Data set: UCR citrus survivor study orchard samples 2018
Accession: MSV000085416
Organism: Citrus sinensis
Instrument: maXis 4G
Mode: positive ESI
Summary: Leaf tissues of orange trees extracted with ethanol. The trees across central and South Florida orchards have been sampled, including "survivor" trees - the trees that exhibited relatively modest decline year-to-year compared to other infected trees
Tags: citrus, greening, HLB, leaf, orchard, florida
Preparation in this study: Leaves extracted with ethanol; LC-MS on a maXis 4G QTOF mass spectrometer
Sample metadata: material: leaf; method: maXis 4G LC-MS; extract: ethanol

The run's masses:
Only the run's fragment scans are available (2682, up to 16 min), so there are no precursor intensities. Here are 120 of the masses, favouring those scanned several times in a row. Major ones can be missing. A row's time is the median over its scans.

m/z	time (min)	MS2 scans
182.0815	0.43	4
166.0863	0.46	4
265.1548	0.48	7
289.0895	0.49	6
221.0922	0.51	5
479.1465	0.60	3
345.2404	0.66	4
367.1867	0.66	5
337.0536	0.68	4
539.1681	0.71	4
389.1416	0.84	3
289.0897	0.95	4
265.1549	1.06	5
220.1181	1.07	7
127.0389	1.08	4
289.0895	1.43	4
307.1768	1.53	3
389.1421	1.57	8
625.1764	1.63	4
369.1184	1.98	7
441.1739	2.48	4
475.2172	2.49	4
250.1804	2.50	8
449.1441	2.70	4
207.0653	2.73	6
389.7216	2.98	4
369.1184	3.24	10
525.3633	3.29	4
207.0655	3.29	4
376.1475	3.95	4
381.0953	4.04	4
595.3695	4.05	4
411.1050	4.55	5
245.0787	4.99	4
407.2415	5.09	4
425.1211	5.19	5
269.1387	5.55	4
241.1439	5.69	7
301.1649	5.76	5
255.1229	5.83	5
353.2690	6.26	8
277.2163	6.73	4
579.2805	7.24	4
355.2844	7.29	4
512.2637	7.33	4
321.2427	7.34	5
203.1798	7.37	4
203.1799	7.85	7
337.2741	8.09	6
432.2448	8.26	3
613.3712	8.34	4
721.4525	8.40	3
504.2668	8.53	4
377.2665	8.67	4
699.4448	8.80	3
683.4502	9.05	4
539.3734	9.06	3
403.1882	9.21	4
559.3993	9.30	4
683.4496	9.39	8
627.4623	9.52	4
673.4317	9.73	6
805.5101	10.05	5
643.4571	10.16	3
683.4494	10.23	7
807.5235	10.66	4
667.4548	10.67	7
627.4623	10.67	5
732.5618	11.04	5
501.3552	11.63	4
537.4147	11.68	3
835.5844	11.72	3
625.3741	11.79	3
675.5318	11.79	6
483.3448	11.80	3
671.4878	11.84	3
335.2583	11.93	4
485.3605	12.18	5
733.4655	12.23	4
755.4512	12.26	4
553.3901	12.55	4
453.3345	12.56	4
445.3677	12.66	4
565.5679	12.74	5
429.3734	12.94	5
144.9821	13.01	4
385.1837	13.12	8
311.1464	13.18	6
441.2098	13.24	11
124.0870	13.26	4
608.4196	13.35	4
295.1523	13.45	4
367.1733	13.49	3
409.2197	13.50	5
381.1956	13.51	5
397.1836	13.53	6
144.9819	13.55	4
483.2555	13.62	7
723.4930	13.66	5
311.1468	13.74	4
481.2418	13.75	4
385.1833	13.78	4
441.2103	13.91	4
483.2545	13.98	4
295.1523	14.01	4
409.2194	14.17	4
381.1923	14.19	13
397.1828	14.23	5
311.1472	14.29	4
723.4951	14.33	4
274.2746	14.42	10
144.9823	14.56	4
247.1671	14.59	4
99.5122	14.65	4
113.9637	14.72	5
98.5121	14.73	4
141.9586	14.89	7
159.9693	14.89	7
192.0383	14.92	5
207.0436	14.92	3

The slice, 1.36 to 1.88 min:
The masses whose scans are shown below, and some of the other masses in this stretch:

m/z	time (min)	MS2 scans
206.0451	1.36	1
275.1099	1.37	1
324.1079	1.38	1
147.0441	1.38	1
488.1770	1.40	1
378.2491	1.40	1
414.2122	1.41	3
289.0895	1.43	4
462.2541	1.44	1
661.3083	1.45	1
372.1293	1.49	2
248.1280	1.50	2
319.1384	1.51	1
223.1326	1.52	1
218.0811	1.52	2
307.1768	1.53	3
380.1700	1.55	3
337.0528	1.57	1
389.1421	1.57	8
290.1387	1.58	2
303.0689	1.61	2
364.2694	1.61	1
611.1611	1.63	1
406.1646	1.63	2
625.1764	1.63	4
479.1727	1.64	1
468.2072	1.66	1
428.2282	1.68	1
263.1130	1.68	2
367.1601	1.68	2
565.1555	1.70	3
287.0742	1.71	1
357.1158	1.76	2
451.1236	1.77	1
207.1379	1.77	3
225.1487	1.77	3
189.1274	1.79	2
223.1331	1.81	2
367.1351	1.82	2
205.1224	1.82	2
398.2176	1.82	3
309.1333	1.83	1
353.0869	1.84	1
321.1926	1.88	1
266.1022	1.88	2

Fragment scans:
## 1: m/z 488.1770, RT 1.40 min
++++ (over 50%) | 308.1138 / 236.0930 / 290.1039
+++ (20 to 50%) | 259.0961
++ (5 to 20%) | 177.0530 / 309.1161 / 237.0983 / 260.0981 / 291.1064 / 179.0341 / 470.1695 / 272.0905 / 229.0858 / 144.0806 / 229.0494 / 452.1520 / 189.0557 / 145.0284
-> C21H30NO12+; most likely C21H29NO12 as [M+H]+. No structure assigned.

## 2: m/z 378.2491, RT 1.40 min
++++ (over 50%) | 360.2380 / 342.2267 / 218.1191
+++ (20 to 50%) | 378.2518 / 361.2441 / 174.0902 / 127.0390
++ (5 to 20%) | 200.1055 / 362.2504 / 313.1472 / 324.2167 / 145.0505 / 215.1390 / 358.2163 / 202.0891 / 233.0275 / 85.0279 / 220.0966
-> Precursor loses H2O to 360.2380, 2 H2O to 342.2267, 3 H2O to 324.2167. By mass alone: 145.0505 C7H5N4+, 127.0390 C6H7O3+, 85.0279 C4H5O2+. Formula: undetermined. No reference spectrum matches.

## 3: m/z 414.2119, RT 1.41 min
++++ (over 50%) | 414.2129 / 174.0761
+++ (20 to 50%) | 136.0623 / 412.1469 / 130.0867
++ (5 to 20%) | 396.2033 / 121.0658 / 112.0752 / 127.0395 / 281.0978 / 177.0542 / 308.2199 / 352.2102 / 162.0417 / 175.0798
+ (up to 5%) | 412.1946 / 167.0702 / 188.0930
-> By mass alone: 174.0761 C7H12NO4+, 167.0702 C9H11O3+, 130.0867 C6H12NO2+, 112.0752 C6H10NO+. Formula: undetermined. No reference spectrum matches.

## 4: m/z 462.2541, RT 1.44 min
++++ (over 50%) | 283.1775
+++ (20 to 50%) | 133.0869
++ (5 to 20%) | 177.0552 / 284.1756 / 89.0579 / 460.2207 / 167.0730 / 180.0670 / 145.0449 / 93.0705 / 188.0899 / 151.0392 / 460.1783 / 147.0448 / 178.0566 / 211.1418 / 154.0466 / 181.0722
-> Ion formula C18H40NO12+; adduct and structure open. This scan alone may not settle the call.
Assigned peaks: 283.1775: C15H25NO4+•; 177.0552: C10H9O3+; 167.0730: C12H9N+•; 151.0392: C8H7O3+; 147.0448: C9H7O2+; 93.0705: C7H9+

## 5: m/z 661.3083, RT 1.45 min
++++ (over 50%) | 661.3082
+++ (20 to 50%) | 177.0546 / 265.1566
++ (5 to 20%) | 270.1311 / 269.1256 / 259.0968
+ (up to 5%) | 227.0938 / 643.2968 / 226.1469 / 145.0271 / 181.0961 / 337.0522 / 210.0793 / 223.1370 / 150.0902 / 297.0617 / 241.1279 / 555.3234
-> Precursor loses H2O to 643.2968. Formula: undetermined. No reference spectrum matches.

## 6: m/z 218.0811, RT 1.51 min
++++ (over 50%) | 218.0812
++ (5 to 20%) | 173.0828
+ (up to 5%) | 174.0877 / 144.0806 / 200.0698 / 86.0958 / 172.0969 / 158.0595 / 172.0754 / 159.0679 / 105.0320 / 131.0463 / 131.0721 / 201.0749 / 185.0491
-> [M+H]+ of C12H11NO3; best candidate, uncertain: 2-(1-methyl-4-oxoquinolin-2-yl)acetic acid, Cn1c(CC(=O)O)cc(=O)c2ccccc21. Class: Quinolines and derivatives.
Structure candidates for C12H11NO3 [M+H]+, most likely first: 0.54 2-(1-methyl-4-oxoquinolin-2-yl)acetic acid, Cn1c(CC(=O)O)cc(=O)c2ccccc21; 0.06 2-(1-methyl-2-oxoquinolin-4-yl)acetic acid, Cn1c(=O)cc(CC(=O)O)c2ccccc21; 0.40 other
Assigned peaks: 218.0812: precursor; 200.0698: C12H10NO2+; 173.0828: C11H11NO+•; 172.0754: C11H10NO+; 159.0679: C10H9NO+•; 158.0595: C10H8NO+; 144.0806: C10H10N+

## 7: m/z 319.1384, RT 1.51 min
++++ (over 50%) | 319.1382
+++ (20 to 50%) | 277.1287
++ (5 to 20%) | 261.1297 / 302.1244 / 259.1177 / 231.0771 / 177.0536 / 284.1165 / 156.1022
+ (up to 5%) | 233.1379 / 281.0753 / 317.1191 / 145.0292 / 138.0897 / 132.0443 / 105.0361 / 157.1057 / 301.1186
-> Precursor loses C2H2O to 277.1287, C2H4O2 to 259.1177, C3H2O3 to 233.1379. By mass alone: 156.1022 C8H14NO2+. Formula: undetermined. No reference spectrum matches.

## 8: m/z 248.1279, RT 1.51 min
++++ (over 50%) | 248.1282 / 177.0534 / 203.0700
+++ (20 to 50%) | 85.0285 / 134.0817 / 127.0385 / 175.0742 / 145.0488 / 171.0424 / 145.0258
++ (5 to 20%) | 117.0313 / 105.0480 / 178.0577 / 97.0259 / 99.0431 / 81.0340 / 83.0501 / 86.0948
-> Precursor loses C2H7N to 203.0700. By mass alone: 127.0385 C6H7O3+, 85.0285 C4H5O2+, 81.0340 C5H5O+. Formula: undetermined. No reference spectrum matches.

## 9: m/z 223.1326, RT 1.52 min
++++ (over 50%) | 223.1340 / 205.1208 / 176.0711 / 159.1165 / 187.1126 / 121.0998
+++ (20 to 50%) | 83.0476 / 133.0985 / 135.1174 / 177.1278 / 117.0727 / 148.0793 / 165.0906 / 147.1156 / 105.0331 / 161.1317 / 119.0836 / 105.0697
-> Ion formula C13H19O3+; adduct and structure open.

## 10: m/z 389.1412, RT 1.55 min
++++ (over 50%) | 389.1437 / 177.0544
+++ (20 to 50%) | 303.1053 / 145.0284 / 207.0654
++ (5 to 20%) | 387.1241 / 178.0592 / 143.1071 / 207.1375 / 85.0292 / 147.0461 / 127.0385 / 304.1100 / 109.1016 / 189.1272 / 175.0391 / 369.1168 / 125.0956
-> Tentative composition C15H26NaO10+.
Assigned peaks: 389.1437: precursor; 303.1053: C11H20NaO8+; 207.1375: C13H19O2+; 207.0654: C11H11O4+; 189.1272: C13H17O+; 177.0544: C10H9O3+; 175.0391: C10H7O3+; 145.0284: C9H5O2+; 143.1071: C8H15O2+; 127.0385: C6H7O3+; 125.0956: C8H13O+; 109.1016: C8H13+; 85.0292: C4H5O2+

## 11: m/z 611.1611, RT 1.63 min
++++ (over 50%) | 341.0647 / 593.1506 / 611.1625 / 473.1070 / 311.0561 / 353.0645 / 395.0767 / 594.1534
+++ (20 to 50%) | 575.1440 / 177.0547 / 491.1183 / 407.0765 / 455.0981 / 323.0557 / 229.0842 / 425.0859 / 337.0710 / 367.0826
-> Ion formula C27H31O16+; adduct and structure open.

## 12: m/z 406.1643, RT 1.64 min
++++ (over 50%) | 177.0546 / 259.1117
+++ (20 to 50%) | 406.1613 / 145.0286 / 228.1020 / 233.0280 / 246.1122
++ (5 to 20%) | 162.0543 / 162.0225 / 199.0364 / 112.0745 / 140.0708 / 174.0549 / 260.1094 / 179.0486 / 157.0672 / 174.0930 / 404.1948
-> By mass alone: 140.0708 C7H10NO2+. Ranked ion formulas (unconfirmed): C16H28N3O7S+, score 0.31. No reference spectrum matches.

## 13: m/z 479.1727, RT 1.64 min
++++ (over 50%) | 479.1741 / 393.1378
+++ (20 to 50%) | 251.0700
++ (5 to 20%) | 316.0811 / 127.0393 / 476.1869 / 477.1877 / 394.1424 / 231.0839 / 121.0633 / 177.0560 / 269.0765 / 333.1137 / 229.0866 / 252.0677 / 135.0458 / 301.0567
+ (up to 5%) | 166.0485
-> Precursor loses C6H10O4 to 333.1137. By mass alone: 127.0393 C6H7O3+. Formula: undetermined. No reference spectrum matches.

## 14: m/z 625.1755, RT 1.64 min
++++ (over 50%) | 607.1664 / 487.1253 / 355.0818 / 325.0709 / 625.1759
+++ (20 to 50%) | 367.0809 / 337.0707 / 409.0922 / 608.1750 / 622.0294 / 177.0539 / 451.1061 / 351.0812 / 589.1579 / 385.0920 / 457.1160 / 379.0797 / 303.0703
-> Ion formula C28H33O16+; adduct and structure open.

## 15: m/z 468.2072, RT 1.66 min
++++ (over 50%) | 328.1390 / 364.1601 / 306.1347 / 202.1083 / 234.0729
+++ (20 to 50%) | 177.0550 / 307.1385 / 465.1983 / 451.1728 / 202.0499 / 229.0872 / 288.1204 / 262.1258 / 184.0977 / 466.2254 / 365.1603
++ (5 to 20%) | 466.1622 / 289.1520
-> Formula: undetermined. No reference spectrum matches.

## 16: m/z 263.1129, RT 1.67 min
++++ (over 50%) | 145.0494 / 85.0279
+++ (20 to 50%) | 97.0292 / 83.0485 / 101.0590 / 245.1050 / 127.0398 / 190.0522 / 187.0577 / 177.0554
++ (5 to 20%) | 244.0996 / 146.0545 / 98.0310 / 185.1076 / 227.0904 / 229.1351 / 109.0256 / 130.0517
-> Ion formula C11H19O7+; adduct and structure open.
Structure candidates for C11H18O7 [M+H]+, most likely first: 0.15 C=C1CC(OC2OC(CO)C(O)C(O)C2O)CO1; 0.85 other
Assigned peaks: 227.0904: C11H15O5+; 177.0554: C10H9O3+; 145.0494: C6H9O4+; 127.0398: C6H7O3+; 101.0590: C5H9O2+; 97.0292: C5H5O2+; 85.0279: C4H5O2+; 83.0485: C5H7O+

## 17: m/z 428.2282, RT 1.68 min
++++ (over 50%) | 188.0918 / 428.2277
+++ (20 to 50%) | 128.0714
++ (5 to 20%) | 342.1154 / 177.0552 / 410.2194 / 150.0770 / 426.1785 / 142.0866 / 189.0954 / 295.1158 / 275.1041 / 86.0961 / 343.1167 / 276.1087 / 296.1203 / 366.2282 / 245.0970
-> By mass alone: 150.0770 C6H8N5+, 142.0866 C7H12NO2+, 86.0961 C5H12N+. Formula: undetermined. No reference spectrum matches.

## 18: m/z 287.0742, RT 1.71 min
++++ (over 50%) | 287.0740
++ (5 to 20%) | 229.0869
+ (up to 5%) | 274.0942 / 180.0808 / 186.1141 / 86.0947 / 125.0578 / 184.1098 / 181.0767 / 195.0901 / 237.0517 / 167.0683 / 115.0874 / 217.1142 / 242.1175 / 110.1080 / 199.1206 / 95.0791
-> Formula: undetermined. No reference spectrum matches.

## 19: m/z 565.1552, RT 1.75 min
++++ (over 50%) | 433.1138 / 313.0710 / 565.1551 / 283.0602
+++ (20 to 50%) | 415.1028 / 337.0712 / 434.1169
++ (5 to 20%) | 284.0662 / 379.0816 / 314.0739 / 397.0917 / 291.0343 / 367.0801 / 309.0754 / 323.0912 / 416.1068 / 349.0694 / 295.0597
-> C26H29O14+; most likely C26H28O14 as [M+H]+. No structure assigned.
Structure candidates for C26H28O14 [M+H]+, most likely first: 0.10 Isovitexin 2''-O-arabinoside, O=c1cc(-c2ccc(O)cc2)oc2cc(O)c(C3OC(CO)C(O)C(O)C3OC3OCC(O)C(O)C3O)c(O)c12; 0.06 O=c1cc(-c2ccc(O)cc2)oc2c(C3OC(CO)C(O)C(O)C3OC3OCC(O)C(O)C3O)c(O)cc(O)c12; 0.04 O=c1cc(-c2ccc(O)cc2)oc2c(C3OC(CO)C(O)C(O)C3OC3OC(CO)C(O)C3O)c(O)cc(O)c12; 0.80 other
Assigned peaks: 565.1551: precursor; 433.1138: C21H21O10+; 415.1028: C21H19O9+; 397.0917: C21H17O8+; 367.0801: C20H15O7+; 337.0712: C19H13O6+; 323.0912: C19H15O5+; 313.0710: C17H13O6+; 309.0754: C18H13O5+; 295.0597: C17H11O5+; 291.0343: C10H11O10+; 283.0602: C16H11O5+

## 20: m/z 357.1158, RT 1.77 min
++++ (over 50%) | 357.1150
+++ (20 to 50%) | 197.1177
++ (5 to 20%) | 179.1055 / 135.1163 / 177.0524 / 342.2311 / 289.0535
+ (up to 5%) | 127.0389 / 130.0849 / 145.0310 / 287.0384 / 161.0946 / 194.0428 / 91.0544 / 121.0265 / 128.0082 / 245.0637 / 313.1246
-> C14H22NaO9+; most likely C14H22O9 as [M+Na]+. No structure assigned. This scan alone may not settle the call.
Assigned peaks: 357.1150: precursor; 313.1246: C13H22NaO7+; 289.0535: C9H14NaO9+; 245.0637: C8H14NaO7+; 197.1177: C11H17O3+; 179.1055: C11H15O2+; 177.0524: C8H10NaO3+; 135.1163: C10H15+; 127.0389: C6H7O3+; 121.0265: C5H6NaO2+; 91.0544: C7H7+

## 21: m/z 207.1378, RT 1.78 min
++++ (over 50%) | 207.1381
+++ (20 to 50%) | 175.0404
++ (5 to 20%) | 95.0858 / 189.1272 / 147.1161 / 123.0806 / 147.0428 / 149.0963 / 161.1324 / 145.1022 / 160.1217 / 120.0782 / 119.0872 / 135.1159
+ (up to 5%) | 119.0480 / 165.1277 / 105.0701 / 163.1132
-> Ion formula C13H19O2+; adduct and structure open. This scan alone may not settle the call.
Structure candidates for C13H18O2 [M+H]+, most likely first: 0.09 4-Oxo-b-ionone, CC(=O)C=CC1=C(C)C(=O)CCC1(C)C; 0.03 Nectriatone B, CC(=O)C=CC1(C)C(C)C=CC(=O)C1C; 0.88 other
Assigned peaks: 207.1381: precursor; 189.1272: C13H17O+; 165.1277: C11H17O+; 161.1324: C12H17+; 149.0963: C10H13O+; 147.1161: C11H15+; 135.1159: C10H15+; 123.0806: C8H11O+; 105.0701: C8H9+; 95.0858: C7H11+

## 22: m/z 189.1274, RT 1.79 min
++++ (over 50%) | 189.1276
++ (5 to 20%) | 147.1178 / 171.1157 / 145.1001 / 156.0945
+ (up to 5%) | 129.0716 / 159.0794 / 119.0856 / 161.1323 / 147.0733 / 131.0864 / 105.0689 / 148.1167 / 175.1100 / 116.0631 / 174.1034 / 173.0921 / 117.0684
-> Ion formula C13H17O+; adduct and structure open.

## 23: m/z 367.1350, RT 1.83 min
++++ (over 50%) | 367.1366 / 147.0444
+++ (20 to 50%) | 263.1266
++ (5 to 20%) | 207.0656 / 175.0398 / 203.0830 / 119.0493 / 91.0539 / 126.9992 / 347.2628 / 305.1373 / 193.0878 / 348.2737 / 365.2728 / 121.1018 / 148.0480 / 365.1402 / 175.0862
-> Tentative composition C16H24NaO8+. This scan alone may not settle the call.
Assigned peaks: 367.1366: precursor; 263.1266: C15H19O4+; 207.0656: C11H11O4+; 175.0398: C10H7O3+; 147.0444: C9H7O2+; 126.9992: C3H4NaO4+; 121.1018: C9H13+; 119.0493: C8H7O+; 91.0539: C7H7+

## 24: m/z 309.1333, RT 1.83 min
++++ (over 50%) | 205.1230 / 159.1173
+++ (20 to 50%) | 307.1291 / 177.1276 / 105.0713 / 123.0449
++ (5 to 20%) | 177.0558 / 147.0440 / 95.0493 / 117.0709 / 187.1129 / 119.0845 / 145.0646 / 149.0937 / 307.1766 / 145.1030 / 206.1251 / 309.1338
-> Tentative composition C16H21O6+.
Assigned peaks: 309.1338: precursor; 205.1230: C13H17O2+; 177.1276: C12H17O+; 159.1173: C12H15+; 147.0440: C9H7O2+; 145.0646: C10H9O+; 123.0449: C7H7O2+; 119.0845: C9H11+; 95.0493: C6H7O+

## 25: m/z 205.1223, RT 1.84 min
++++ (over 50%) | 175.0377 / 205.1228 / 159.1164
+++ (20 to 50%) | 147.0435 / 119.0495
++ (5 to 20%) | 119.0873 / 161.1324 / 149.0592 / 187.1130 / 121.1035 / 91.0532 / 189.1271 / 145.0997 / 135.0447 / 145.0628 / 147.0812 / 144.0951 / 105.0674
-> Ion formula C13H17O2+; adduct and structure open. This scan alone may not settle the call.
Assigned peaks: 205.1228: precursor; 161.1324: C12H17+; 159.1164: C12H15+; 149.0592: C9H9O2+; 147.0812: C10H11O+; 147.0435: C9H7O2+; 135.0447: C8H7O2+; 119.0495: C8H7O+; 91.0532: C7H7+

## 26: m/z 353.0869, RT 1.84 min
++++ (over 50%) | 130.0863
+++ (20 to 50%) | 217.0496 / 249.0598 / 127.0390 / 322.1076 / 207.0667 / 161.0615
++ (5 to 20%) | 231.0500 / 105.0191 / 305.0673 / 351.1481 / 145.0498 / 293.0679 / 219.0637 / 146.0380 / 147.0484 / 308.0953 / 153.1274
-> Tentative composition C16H17O9+. This scan alone may not settle the call.

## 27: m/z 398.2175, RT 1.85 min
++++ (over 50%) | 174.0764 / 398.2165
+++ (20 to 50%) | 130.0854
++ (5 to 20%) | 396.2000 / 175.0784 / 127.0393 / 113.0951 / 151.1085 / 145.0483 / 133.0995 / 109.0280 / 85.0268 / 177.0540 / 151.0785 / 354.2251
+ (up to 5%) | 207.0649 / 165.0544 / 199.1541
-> Tentative composition C20H32NO7+.
Assigned peaks: 398.2165: precursor; 207.0649: C11H11O4+; 177.0540: C10H9O3+; 174.0764: C7H12NO4+; 165.0544: C9H9O3+; 130.0854: C6H12NO2+; 127.0393: C6H7O3+; 113.0951: C7H13O+; 109.0280: C6H5O2+

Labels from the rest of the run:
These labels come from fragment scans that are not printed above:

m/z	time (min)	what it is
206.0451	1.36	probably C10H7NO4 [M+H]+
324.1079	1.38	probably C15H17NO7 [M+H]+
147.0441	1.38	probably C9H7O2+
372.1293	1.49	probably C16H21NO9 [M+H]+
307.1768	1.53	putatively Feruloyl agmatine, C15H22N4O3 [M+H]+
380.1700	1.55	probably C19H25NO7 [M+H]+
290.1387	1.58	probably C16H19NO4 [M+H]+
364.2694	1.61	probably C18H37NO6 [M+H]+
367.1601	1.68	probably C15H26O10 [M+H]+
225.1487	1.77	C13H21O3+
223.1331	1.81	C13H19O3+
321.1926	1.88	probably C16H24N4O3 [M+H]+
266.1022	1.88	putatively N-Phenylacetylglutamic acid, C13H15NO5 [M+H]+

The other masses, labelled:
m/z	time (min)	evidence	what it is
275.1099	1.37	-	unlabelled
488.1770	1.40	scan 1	probably C21H29NO12 [M+H]+
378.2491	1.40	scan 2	unlabelled
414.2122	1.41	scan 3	unlabelled
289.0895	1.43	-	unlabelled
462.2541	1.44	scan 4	probably C18H40NO12+
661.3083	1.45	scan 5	unlabelled
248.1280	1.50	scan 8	unlabelled
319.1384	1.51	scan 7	unlabelled
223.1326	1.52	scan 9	probably C13H19O3+
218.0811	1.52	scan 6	tentatively 2-(1-methyl-4-oxoquinolin-2-yl)acetic acid, C12H11NO3 [M+H]+
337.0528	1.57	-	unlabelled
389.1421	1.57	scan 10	tentatively C15H26NaO10+
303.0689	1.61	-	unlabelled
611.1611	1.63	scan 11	probably C27H31O16+
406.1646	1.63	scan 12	unlabelled
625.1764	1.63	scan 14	probably C28H33O16+
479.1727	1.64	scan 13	unlabelled
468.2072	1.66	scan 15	unlabelled
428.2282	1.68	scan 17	unlabelled
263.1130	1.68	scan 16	C11H19O7+
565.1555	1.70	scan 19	probably C26H28O14 [M+H]+
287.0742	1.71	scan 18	unlabelled
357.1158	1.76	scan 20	probably C14H22O9 [M+Na]+
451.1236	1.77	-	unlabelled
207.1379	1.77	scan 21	probably C13H19O2+
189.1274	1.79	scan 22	probably C13H17O+
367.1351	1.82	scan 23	tentatively C16H24NaO8+
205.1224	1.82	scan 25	probably C13H17O2+
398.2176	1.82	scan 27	tentatively C20H32NO7+
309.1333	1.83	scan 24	tentatively C16H21O6+
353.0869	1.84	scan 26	tentatively C16H17O9+